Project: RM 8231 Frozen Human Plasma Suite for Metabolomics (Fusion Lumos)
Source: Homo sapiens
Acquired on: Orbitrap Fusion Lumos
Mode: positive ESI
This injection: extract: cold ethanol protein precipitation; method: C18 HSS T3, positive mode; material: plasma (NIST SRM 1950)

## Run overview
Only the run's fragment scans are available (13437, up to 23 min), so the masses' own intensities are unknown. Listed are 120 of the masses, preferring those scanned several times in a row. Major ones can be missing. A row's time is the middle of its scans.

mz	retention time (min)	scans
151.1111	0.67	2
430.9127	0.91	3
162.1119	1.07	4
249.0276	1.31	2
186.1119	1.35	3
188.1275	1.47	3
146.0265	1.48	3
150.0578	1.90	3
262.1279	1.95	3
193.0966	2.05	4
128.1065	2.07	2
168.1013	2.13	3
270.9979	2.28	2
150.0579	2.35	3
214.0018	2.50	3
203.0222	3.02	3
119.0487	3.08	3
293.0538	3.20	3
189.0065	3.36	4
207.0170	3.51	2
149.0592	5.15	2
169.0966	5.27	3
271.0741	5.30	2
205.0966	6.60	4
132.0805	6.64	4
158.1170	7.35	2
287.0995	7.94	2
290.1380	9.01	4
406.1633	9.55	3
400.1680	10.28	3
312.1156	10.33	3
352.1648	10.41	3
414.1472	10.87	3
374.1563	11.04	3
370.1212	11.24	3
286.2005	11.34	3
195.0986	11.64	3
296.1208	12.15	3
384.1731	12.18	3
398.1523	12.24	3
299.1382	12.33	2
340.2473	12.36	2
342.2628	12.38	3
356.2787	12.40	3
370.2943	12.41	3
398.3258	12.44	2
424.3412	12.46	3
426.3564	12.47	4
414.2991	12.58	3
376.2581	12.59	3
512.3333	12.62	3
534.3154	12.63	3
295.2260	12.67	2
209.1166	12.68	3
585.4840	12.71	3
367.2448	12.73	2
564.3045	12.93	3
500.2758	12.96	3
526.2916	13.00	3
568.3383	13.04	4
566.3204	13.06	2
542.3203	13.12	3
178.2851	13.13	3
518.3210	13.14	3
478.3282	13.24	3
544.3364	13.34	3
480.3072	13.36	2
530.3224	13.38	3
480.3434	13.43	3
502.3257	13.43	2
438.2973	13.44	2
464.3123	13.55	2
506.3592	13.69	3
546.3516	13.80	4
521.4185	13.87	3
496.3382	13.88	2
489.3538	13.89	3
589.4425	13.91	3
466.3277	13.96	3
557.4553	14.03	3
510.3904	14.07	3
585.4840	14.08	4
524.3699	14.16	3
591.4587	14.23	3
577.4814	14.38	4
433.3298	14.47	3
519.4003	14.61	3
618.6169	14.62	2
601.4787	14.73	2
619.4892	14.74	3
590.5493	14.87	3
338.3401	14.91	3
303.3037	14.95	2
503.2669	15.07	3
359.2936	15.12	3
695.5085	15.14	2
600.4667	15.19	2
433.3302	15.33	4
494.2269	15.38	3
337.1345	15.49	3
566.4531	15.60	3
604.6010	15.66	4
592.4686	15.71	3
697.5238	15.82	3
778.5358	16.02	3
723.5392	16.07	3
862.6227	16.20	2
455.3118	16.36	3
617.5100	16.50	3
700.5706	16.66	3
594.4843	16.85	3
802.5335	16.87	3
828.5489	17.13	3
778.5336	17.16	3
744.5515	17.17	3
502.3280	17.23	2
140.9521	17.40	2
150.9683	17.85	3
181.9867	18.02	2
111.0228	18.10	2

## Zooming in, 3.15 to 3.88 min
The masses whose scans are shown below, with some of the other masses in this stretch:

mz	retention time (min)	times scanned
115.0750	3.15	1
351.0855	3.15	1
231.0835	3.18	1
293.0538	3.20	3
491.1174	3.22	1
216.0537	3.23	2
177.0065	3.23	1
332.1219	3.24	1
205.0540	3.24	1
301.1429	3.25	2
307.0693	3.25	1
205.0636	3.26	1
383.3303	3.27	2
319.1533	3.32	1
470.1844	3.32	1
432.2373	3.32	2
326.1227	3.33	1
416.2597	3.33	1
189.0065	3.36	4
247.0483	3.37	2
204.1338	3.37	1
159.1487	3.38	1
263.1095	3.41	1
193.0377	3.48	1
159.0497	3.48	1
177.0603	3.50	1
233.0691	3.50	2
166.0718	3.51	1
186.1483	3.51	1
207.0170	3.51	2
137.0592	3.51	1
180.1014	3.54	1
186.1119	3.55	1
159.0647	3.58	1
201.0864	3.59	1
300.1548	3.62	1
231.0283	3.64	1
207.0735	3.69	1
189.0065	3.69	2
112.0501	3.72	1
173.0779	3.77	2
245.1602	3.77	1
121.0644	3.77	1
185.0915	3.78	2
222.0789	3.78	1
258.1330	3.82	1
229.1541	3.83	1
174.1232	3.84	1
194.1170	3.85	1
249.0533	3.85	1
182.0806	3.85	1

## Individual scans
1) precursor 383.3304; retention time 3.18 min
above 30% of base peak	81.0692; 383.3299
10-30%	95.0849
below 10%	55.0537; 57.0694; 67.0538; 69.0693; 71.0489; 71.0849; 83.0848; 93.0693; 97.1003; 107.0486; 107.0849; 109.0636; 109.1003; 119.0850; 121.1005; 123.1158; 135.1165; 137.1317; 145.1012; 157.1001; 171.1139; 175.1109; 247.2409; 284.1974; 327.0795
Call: [M+H]+ of C27H42O; a weak lead is 3,5-cholestadien-7-one, CC(C)CCCC(C)C1CCC2C3C(=O)C=C4C=CCCC4(C)C3CCC12C or something close to it. Likely class: Steroids and steroid derivatives.
Candidates for C27H42O [M+H]+, with the chance of each:
  3,5-cholestadien-7-one, CC(C)CCCC(C)C1CCC2C3C(=O)C=C4C=CCCC4(C)C3CCC12C 0.41
  CC(C)CCCC(C)C1CCC2C3=CC=C4CC(=O)CCC4(C)C3CCC21C 0.20
  CC(C)CCCC(C)C1CCC2C3=CC(=O)C4CC=CCC4(C)C3CCC21C 0.06
  something else 0.33
Fragment ions:
  m/z 55.0537 C4H7+
  m/z 57.0694 C4H9+
  m/z 67.0538 C5H7+
  m/z 69.0693 C5H9+
  m/z 71.0489 C4H7O+
  m/z 71.0849 C5H11+
  m/z 81.0692 C6H9+
  m/z 83.0848 C6H11+
  m/z 93.0693 C7H9+
  m/z 95.0849 C7H11+
  m/z 97.1003 C7H13+
  m/z 107.0486 C7H7O+
  m/z 107.0849 C8H11+
  m/z 109.0636 C7H9O+
  m/z 109.1003 C8H13+
  m/z 119.0850 C9H11+
  m/z 121.1005 C9H13+
  m/z 123.1158 C9H15+
  m/z 135.1165 C10H15+
  m/z 137.1317 C10H17+
  m/z 145.1012 C11H13+
  m/z 157.1001 C12H13+
  m/z 175.1109 C12H15O+
  m/z 247.2409 C18H31+ (loss of C9H12O)
  m/z 383.3299 precursor

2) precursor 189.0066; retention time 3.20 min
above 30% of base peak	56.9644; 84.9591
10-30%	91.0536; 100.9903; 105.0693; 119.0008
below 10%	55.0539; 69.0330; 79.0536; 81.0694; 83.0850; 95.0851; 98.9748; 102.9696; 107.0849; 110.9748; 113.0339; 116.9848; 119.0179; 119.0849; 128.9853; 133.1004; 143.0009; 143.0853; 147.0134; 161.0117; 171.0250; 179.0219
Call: Probably not a sample metabolite as such: calcium adduct ion, CaC5H9O5+. This scan alone may not settle the call.

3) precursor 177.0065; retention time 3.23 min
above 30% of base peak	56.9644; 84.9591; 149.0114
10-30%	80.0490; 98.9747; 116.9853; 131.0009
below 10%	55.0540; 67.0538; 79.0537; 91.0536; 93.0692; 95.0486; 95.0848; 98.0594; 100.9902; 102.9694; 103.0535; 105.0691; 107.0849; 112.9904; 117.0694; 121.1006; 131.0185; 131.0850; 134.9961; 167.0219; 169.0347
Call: Probably not a sample metabolite as such: calcium adduct ion, CaC4H9O5+.

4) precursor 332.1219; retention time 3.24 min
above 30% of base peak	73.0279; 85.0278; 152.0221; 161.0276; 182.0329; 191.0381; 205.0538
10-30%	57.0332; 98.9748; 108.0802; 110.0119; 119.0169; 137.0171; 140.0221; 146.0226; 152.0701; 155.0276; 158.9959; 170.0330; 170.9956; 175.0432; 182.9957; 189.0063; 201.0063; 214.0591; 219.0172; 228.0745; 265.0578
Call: Small ions: 152.0701 C8H10NO2+, 108.0802 C7H10N+, 85.0278 C4H5O2+, 73.0279 C3H5O2+, 57.0332 C3H5O+. No confident formula. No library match.

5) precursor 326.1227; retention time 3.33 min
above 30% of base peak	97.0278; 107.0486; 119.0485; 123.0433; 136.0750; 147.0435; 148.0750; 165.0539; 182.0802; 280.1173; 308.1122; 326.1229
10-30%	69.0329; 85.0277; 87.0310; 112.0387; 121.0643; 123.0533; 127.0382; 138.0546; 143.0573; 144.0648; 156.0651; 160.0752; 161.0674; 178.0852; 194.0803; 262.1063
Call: Composition C15H20NO7+; not identified further. Likely class: Carboxylic acids and derivatives.
Fragment ions:
  m/z 69.0329 C4H5O+
  m/z 85.0277 C4H5O2+
  m/z 97.0278 C5H5O2+
  m/z 107.0486 C7H7O+
  m/z 112.0387 C5H6NO2+
  m/z 119.0485 C8H7O+
  m/z 121.0643 C8H9O+
  m/z 123.0433 C7H7O2+
  m/z 127.0382 C6H7O3+ (loss of C9H13NO4)
  m/z 136.0750 C8H10NO+ (loss of C7H10O6)
  m/z 138.0546 C7H8NO2+ (loss of C8H12O5)
  m/z 144.0648 C6H10NO3+ (loss of C9H10O4)
  m/z 147.0435 C9H7O2+ (loss of C6H13NO5)
  m/z 148.0750 C9H10NO+ (loss of C6H10O6)
  m/z 156.0651 C7H10NO3+ (loss of C8H10O4)
  m/z 160.0752 C10H10NO+ (loss of C5H10O6)
  m/z 165.0539 C9H9O3+ (loss of C6H11NO4)
  m/z 178.0852 C10H12NO2+ (loss of C5H8O5)
  m/z 182.0802 C9H12NO3+ (loss of C6H8O4)
  m/z 194.0803 C10H12NO3+ (loss of C5H8O4)
  m/z 262.1063 C14H16NO4+ (loss of CH2O2 + H2O)
  m/z 326.1229 precursor

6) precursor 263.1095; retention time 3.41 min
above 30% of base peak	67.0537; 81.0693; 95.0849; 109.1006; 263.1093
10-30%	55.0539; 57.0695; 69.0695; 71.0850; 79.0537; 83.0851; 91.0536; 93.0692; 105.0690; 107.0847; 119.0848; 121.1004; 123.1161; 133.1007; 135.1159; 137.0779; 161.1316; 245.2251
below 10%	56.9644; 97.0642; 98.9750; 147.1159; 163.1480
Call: Formula candidates: C15H19O2S+, score 0.87. If C15H19O2S+: fragment formulas: 163.1480 C12H19+, 161.1316 C12H17+, 147.1159 C11H15+, 135.1159 C10H15+, 133.1007 C10H13+, 123.1161 C9H15+, 121.1004 C9H13+, 119.0848 C9H11+, 109.1006 C8H13+, 107.0847 C8H11+, 105.0690 C8H9+, 97.0642 C6H9O+, 95.0849 C7H11+, 93.0692 C7H9+, 91.0536 C7H7+, 83.0851 C6H11+, 81.0693 C6H9+, 79.0537 C6H7+, 71.0850 C5H11+, 69.0695 C5H9+, 67.0537 C5H7+, 57.0695 C4H9+, 55.0539 C4H7+. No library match.

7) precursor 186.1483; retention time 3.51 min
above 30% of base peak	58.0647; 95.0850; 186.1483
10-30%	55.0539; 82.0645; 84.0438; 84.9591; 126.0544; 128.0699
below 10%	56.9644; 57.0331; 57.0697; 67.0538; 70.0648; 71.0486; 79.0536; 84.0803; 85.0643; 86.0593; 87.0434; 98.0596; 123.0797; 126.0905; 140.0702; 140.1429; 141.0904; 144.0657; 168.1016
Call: Composition C10H20NO2+; not identified further.
Fragment ions:
  m/z 55.0539 C4H7+ (loss of C6H13NO2)
  m/z 57.0331 C3H5O+ (loss of C7H15NO)
  m/z 57.0697 C4H9+ (loss of C6H11NO2)
  m/z 58.0647 C3H8N+ (loss of C7H12O2)
  m/z 67.0538 C5H7+ (loss of C5H13NO2)
  m/z 70.0648 C4H8N+ (loss of C6H12O2)
  m/z 71.0486 C4H7O+ (loss of C6H13NO)
  m/z 79.0536 C6H7+
  m/z 82.0645 C5H8N+ (loss of C5H12O2)
  m/z 84.0438 C4H6NO+ (loss of C6H14O)
  m/z 84.0803 C5H10N+ (loss of C5H10O2)
  m/z 85.0643 C5H9O+ (loss of C5H11NO)
  m/z 86.0593 C4H8NO+ (loss of C6H12O)
  m/z 87.0434 C4H7O2+ (loss of C6H13N)
  m/z 95.0850 C7H11+ (loss of C3H9NO2)
  m/z 98.0596 C5H8NO+ (loss of C5H12O)
  m/z 123.0797 C8H11O+
  m/z 126.0905 C7H12NO+ (loss of C3H8O)
  m/z 128.0699 C6H10NO2+ (loss of C4H10)
  m/z 140.1429 C9H18N+ (loss of CH2O2)
  m/z 141.0904 C8H13O2+ (loss of C2H7N)
  m/z 186.1483 precursor

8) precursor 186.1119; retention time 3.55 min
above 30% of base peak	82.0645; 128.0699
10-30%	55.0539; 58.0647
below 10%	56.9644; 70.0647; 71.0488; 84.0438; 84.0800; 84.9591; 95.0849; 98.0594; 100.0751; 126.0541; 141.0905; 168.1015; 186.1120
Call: Likely formula C9H15NO3 ([M+H]+, ion C9H16NO3+).
Candidates for C9H15NO3 [M+H]+, with the chance of each:
  CC(=O)CC(C)NC1CCOC1=O (in silico) 0.15
  CC(=O)CCN1CCCC1C(=O)O (in silico) 0.03
  something else 0.82
Fragment ions:
  m/z 55.0539 C4H7+ (loss of C5H9NO3)
  m/z 58.0647 C3H8N+ (loss of C6H8O3)
  m/z 82.0645 C5H8N+ (loss of C4H8O3)
  m/z 84.0438 C4H6NO+ (loss of C5H10O2)
  m/z 95.0849 C7H11+ (loss of C2H5NO3)
  m/z 126.0541 C6H8NO2+ (loss of C3H8O)
  m/z 128.0699 C6H10NO2+ (loss of C3H6O)
  m/z 186.1120 precursor

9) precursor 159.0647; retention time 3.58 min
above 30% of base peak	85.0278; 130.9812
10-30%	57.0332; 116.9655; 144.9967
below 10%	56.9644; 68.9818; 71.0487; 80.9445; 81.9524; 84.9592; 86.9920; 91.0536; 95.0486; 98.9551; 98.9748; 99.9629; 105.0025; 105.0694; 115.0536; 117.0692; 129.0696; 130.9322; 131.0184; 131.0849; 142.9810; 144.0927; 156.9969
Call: Likely formula C7H10O4 ([M+H]+, ion C7H11O4+).
Fragment ions:
  m/z 57.0332 C3H5O+ (loss of C4H6O3)
  m/z 85.0278 C4H5O2+ (loss of C3H6O2)

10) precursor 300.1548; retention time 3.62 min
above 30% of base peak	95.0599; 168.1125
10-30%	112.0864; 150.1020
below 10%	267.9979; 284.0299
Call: Likely formula C13H21N3O5 ([M+H]+, ion C13H22N3O5+).
Candidates for C13H21N3O5 [M+H]+, with the chance of each:
  CCC(=O)NCCc1cn(C2OC(CO)C(O)C2O)cn1 0.35
  something else 0.65
Fragment ions:
  m/z 95.0599 C5H7N2+
  m/z 112.0864 C5H10N3+ (loss of C8H12O5)
  m/z 150.1020 C8H12N3+ (loss of C5H10O5)
  m/z 168.1125 C8H14N3O+ (loss of C5H8O4)

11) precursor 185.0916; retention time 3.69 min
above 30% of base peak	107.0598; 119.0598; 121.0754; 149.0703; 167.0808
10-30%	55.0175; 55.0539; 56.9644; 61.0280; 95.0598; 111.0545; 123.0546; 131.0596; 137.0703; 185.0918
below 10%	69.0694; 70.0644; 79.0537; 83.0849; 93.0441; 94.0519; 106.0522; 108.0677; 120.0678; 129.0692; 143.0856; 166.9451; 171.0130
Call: Likely formula C8H12N2O3 ([M+H]+, ion C8H13N2O3+). Likely class: Diazines.
Candidates for C8H12N2O3 [M+H]+, with the chance of each:
  4-pyrazin-2-ylbutane-1,2,3-triol, OCC(O)C(O)Cc1cnccn1 0.49
  3-[3-(hydroxymethyl)pyrazin-2-yl]propane-1,2-diol, OCc1nccnc1CC(O)CO 0.04
  something else 0.47
Fragment ions:
  m/z 55.0175 C3H3O+ (loss of C5H10N2O2)
  m/z 55.0539 C4H7+ (loss of C4H6N2O3)
  m/z 61.0280 C2H5O2+ (loss of C6H8N2O)
  m/z 69.0694 C5H9+ (loss of C3H4N2O3)
  m/z 70.0644 C4H8N+ (loss of C4H5NO3)
  m/z 79.0537 C6H7+ (loss of C2H6N2O3)
  m/z 93.0441 C5H5N2+ (loss of C3H8O3)
  m/z 95.0598 C5H7N2+ (loss of C3H6O3)
  m/z 107.0598 C6H7N2+ (loss of C2H6O3)
  m/z 111.0545 C5H7N2O+ (loss of C3H6O2)
  m/z 119.0598 C7H7N2+
  m/z 121.0754 C7H9N2+ (loss of CH2O2 + H2O)
  m/z 123.0546 C6H7N2O+ (loss of C2H6O2)
  m/z 131.0596 C8H7N2+ (loss of 3 H2O)
  m/z 137.0703 C7H9N2O+ (loss of CH4O2)
  m/z 149.0703 C8H9N2O+ (loss of 2 H2O)
  m/z 167.0808 C8H11N2O2+ (loss of H2O)
  m/z 185.0918 precursor

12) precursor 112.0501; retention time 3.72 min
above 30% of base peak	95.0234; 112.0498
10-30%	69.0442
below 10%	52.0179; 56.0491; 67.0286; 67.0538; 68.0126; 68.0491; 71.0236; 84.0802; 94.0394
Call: Cytosine, C4H5N3O, [M+H]+, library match (level 2). SMILES n1ccc(=N)[nH]c1O. Belongs to Organoheterocyclic compounds / Diazines.
Fragment ions:
  m/z 67.0286 C3H3N2+ (loss of CH3NO)
  m/z 68.0126 C3H2NO+ (loss of CH4N2)
  m/z 69.0442 C3H5N2+ (loss of HNCO)
  m/z 71.0236 C2H3N2O+ (loss of C2H3N)
  m/z 94.0394 C4H4N3+ (loss of H2O)
  m/z 95.0234 C4H3N2O+ (loss of NH3)
  m/z 112.0498 precursor

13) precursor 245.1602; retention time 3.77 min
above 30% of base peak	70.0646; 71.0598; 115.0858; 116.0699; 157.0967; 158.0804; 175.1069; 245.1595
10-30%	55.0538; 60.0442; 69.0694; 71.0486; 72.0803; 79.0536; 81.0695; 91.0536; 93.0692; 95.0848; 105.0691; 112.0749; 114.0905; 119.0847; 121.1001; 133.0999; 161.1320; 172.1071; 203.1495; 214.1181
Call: Likely formula C10H20N4O3 ([M+H]+, ion C10H21N4O3+). Likely class: Carboxylic acids and derivatives.
Candidates for C10H20N4O3 [M+H]+, with the chance of each:
  CN=C(NC)NCCCC(NC(C)=O)C(=O)O (in silico) 0.21
  something else 0.79
Fragment ions:
  m/z 55.0538 C4H7+ (loss of C6H14N4O3)
  m/z 60.0442 C2H6NO+ (loss of C8H15N3O2)
  m/z 69.0694 C5H9+ (loss of C5H12N4O3)
  m/z 70.0646 C4H8N+ (loss of C6H13N3O3)
  m/z 71.0486 C4H7O+ (loss of C6H14N4O2)
  m/z 71.0598 C3H7N2+ (loss of C7H14N2O3)
  m/z 72.0803 C4H10N+ (loss of C6H11N3O3)
  m/z 79.0536 C6H7+ (loss of C4H14N4O3)
  m/z 81.0695 C6H9+ (loss of C4H12N4O3)
  m/z 91.0536 C7H7+
  m/z 93.0692 C7H9+ (loss of C3H12N4O3)
  m/z 95.0848 C7H11+ (loss of C3H10N4O3)
  m/z 105.0691 C8H9+
  m/z 112.0749 C6H10NO+ (loss of C4H11N3O2)
  m/z 114.0905 C6H12NO+ (loss of C4H9N3O2)
  m/z 115.0858 C5H11N2O+ (loss of C5H10N2O2)
  m/z 116.0699 C5H10NO2+ (loss of C5H11N3O)
  m/z 157.0967 C7H13N2O2+ (loss of C3H8N2O)
  m/z 158.0804 C7H12NO3+ (loss of C3H9N3)
  m/z 172.1071 C7H14N3O2+ (loss of C3H7NO)
  m/z 175.1069 C7H15N2O3+ (loss of C3H6N2)
  m/z 203.1495 C8H19N4O2+ (loss of C2H2O)
  m/z 214.1181 C9H16N3O3+ (loss of CH5N)
  m/z 245.1595 precursor

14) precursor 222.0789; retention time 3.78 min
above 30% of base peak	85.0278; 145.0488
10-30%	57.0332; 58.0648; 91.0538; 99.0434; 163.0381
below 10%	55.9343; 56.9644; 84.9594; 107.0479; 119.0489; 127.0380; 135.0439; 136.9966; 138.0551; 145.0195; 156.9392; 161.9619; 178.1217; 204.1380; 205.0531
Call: Composition C8H16NO4S+; not identified further.
Fragment ions:
  m/z 57.0332 C3H5O+ (loss of C5H11NO3S)
  m/z 85.0278 C4H5O2+ (loss of C4H11NO2S)
  m/z 91.0538 C7H7+
  m/z 99.0434 C5H7O2+ (loss of C3H9NO2S)
  m/z 107.0479 C7H7O+
  m/z 119.0489 C8H7O+
  m/z 127.0380 C6H7O3+
  m/z 135.0439 C8H7O2+
  m/z 145.0488 C6H9O4+ (loss of C2H7NS)

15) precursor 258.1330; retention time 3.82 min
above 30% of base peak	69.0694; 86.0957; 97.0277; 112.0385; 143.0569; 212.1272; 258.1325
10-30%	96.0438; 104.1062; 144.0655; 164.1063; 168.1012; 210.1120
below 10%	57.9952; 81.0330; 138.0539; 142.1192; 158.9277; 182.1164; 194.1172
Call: Composition C12H20NO5+; not identified further. Likely class: Carboxylic acids and derivatives.
Fragment ions:
  m/z 69.0694 C5H9+ (loss of C7H11NO5)
  m/z 81.0330 C5H5O+ (loss of C7H15NO4)
  m/z 86.0957 C5H12N+ (loss of C7H8O5)
  m/z 96.0438 C5H6NO+ (loss of C7H14O4)
  m/z 97.0277 C5H5O2+ (loss of C7H15NO3)
  m/z 104.1062 C5H14NO+ (loss of C7H6O4)
  m/z 112.0385 C5H6NO2+ (loss of C7H14O3)
  m/z 138.0539 C7H8NO2+ (loss of C5H12O3)
  m/z 144.0655 C6H10NO3+ (loss of C6H10O2)
  m/z 164.1063 C10H14NO+ (loss of C2H6O4)
  m/z 168.1012 C9H14NO2+ (loss of C3H6O3)
  m/z 182.1164 C10H16NO2+ (loss of C2H4O3)
  m/z 194.1172 C11H16NO2+ (loss of CH2O2 + H2O)
  m/z 210.1120 C11H16NO3+ (loss of CH4O2)
  m/z 212.1272 C11H18NO3+ (loss of CH2O2)
  m/z 258.1325 precursor

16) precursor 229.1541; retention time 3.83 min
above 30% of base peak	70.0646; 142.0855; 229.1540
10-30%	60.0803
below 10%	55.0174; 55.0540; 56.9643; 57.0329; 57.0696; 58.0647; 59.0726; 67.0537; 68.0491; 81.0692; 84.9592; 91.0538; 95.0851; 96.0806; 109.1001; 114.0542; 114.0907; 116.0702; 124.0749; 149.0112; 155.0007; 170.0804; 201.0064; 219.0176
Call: Composition C11H21N2O3+; not identified further. Likely class: Carboxylic acids and derivatives.
Fragment ions:
  m/z 57.0329 C3H5O+ (loss of C8H16N2O2)
  m/z 57.0696 C4H9+ (loss of C7H12N2O3)
  m/z 58.0647 C3H8N+ (loss of C8H13NO3)
  m/z 60.0803 C3H10N+ (loss of C8H11NO3)
  m/z 67.0537 C5H7+ (loss of C6H14N2O3)
  m/z 70.0646 C4H8N+ (loss of C7H13NO3)
  m/z 81.0692 C6H9+ (loss of C5H12N2O3)
  m/z 114.0542 C5H8NO2+ (loss of C6H13NO)
  m/z 124.0749 C7H10NO+ (loss of C4H11NO2)
  m/z 142.0855 C7H12NO2+ (loss of C4H9NO)
  m/z 170.0804 C8H12NO3+ (loss of C3H9N)
  m/z 229.1540 precursor

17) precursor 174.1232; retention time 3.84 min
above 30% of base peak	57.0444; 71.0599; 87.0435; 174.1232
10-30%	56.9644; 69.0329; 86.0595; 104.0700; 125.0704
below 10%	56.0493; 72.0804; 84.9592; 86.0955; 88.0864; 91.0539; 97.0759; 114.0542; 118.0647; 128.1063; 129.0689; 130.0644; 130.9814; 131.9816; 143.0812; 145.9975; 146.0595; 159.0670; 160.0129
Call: Likely formula C7H15N3O2 ([M+H]+, ion C7H16N3O2+). Likely class: Carboxylic acids and derivatives.
Candidates for C7H15N3O2 [M+H]+, with the chance of each:
  CN=C(NC)NCCCC(=O)O (in silico) 0.21
  something else 0.79
Fragment ions:
  m/z 57.0444 C2H5N2+ (loss of C5H11NO2)
  m/z 69.0329 C4H5O+ (loss of C3H11N3O)
  m/z 71.0599 C3H7N2+ (loss of C4H9NO2)
  m/z 86.0595 C4H8NO+ (loss of C3H8N2O)
  m/z 87.0435 C4H7O2+ (loss of C3H9N3)
  m/z 88.0864 C3H10N3+ (loss of C4H6O2)
  m/z 97.0759 C5H9N2+ (loss of C2H7NO2)
  m/z 104.0700 C4H10NO2+ (loss of C3H6N2)
  m/z 114.0542 C5H8NO2+ (loss of C2H8N2)
  m/z 125.0704 C6H9N2O+
  m/z 143.0812 C6H11N2O2+ (loss of CH5N)
  m/z 174.1232 precursor

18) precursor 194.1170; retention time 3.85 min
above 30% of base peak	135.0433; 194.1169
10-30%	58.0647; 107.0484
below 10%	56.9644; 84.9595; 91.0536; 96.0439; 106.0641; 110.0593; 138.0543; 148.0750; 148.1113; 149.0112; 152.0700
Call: Likely formula C11H16NO2 ([M]+, ion C11H16NO2+).
Candidates for C11H16NO2 [M]+, with the chance of each:
  (4-carboxyphenyl)methyl-trimethylazanium, C[N+](C)(C)Cc1ccc(C(=O)O)cc1 0.57
  (3-carboxyphenyl)methyl-trimethylazanium, C[N+](C)(C)Cc1cccc(C(=O)O)c1 0.06
  something else 0.37
Fragment ions:
  m/z 58.0647 C3H8N+ (loss of C8H8O2)
  m/z 107.0484 C7H7O+ (loss of C4H9NO)
  m/z 135.0433 C8H7O2+ (loss of C3H9N)
  m/z 148.1113 C10H14N+ (loss of CH2O2)
  m/z 194.1169 precursor

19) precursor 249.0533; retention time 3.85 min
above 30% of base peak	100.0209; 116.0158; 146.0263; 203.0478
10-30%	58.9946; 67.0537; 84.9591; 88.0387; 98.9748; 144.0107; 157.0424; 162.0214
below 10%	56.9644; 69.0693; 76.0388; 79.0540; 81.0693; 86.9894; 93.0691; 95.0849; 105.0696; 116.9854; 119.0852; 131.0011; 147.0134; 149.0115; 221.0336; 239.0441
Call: Likely formula C8H12N2O5S ([M+H]+, ion C8H13N2O5S+). Likely class: Carboxylic acids and derivatives.
Candidates for C8H12N2O5S [M+H]+, with the chance of each:
  CC1(C(=O)O)NC(C(=O)NCC(=O)O)CS1 (in silico) 0.17
  O=C(O)CNC(=O)C1CSCC(C(=O)O)N1 (in silico) 0.03
  something else 0.80
Fragment ions:
  m/z 58.9946 C2H3S+ (loss of C6H10N2O5)
  m/z 67.0537 C5H7+ (loss of C3H6N2O5S)
  m/z 69.0693 C5H9+ (loss of C3H4N2O5S)
  m/z 76.0388 C2H6NO2+ (loss of C6H7NO3S)
  m/z 79.0540 C6H7+ (loss of C2H6N2O5S)
  m/z 81.0693 C6H9+ (loss of C2H4N2O5S)
  m/z 86.9894 C3H3OS+ (loss of C5H10N2O4)
  m/z 88.0387 C3H6NO2+ (loss of C5H7NO3S)
  m/z 93.0691 C7H9+ (loss of CH4N2O5S)
  m/z 95.0849 C7H11+ (loss of CH2N2O5S)
  m/z 98.9748 H3O4S+ (loss of C8H10N2O)
  m/z 100.0209 C4H6NS+ (loss of C4H7NO5)
  m/z 105.0696 C8H9+ (loss of H4N2O5S)
  m/z 116.0158 C4H6NOS+ (loss of C4H7NO4)
  m/z 144.0107 C5H6NO2S+ (loss of C3H7NO3)
  m/z 146.0263 C5H8NO2S+ (loss of C3H5NO3)
  m/z 157.0424 C6H9N2OS+ (loss of C2H4O4)
  m/z 162.0214 C5H8NO3S+ (loss of C3H5NO2)
  m/z 203.0478 C7H11N2O3S+ (loss of CH2O2)

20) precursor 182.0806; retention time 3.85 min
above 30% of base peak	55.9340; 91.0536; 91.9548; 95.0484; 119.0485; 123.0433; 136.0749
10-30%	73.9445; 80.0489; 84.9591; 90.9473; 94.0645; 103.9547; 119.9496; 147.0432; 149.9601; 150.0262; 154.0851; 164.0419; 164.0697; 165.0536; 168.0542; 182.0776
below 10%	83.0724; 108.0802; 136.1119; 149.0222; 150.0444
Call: Likely Tyrosine, NC(Cc1ccc(O)cc1)C(=O)O (C9H11NO3, [M+H]+). Likely class: Carboxylic acids and derivatives.
Candidates for C9H11NO3 [M+H]+, with the chance of each:
  Tyrosine, NC(Cc1ccc(O)cc1)C(=O)O 0.84
  something else 0.16
Fragment ions:
  m/z 80.0489 C5H6N+ (loss of C4H6O3)
  m/z 91.0536 C7H7+ benzyl/tropylium
  m/z 94.0645 C6H8N+ (loss of C3H4O3)
  m/z 95.0484 C6H7O+ (loss of C3H5NO2)
  m/z 108.0802 C7H10N+ (loss of C2H2O3)
  m/z 119.0485 C8H7O+ (loss of CH5NO2)
  m/z 123.0433 C7H7O2+ (loss of C2H5NO)
  m/z 136.0749 C8H10NO+ tyrosine immonium
  m/z 147.0432 C9H7O2+ (loss of H2O + NH3)
  m/z 154.0851 C8H12NO2+ (loss of CO)
  m/z 164.0697 C9H10NO2+ (loss of H2O)
  m/z 165.0536 C9H9O3+ (loss of NH3)

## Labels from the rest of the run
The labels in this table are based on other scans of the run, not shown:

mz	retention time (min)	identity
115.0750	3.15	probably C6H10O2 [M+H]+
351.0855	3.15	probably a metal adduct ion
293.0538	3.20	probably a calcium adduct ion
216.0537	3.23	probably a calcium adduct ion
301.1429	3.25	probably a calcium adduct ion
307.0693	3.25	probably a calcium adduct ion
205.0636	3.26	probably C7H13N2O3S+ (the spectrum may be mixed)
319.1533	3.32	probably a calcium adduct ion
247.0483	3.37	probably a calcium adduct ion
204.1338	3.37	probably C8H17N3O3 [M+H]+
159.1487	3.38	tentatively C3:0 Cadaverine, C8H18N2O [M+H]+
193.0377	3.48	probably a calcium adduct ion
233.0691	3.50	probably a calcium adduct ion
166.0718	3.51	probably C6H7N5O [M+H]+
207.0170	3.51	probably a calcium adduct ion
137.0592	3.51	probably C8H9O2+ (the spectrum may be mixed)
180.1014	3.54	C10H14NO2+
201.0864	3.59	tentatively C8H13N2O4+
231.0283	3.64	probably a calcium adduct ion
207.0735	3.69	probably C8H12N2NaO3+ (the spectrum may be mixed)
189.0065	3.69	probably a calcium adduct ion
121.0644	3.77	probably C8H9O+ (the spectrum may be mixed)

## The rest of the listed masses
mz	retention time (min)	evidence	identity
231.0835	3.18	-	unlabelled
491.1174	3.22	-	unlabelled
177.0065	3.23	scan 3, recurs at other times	probably a calcium adduct ion (perhaps background, or a peak's tail)
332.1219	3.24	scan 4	unlabelled
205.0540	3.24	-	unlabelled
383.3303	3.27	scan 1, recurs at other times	tentatively 3,5-cholestadien-7-one or an isomer, C27H42O [M+H]+ (perhaps background, or a peak's tail)
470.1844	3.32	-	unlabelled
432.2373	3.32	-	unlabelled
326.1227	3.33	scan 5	C15H20NO7+
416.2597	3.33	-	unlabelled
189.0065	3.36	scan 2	probably a calcium adduct ion
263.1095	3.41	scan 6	unlabelled
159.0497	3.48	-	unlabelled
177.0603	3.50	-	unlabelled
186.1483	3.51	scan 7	C10H20NO2+
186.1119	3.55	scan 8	probably C9H15NO3 [M+H]+
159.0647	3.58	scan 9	probably C7H10O4 [M+H]+
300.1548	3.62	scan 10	probably C13H21N3O5 [M+H]+
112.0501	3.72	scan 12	putatively Cytosine, C4H5N3O [M+H]+
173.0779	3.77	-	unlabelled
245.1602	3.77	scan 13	probably C10H20N4O3 [M+H]+
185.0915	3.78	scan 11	probably C8H12N2O3 [M+H]+
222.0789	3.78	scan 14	C8H16NO4S+
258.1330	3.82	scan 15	C12H20NO5+
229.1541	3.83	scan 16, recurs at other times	C11H21N2O3+ (perhaps background, or a peak's tail)
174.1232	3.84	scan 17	probably C7H15N3O2 [M+H]+
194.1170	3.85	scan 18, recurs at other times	probably C11H16NO2 [M]+ (perhaps background, or a peak's tail)
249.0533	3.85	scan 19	probably C8H12N2O5S [M+H]+
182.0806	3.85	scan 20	likely Tyrosine, C9H11NO3 [M+H]+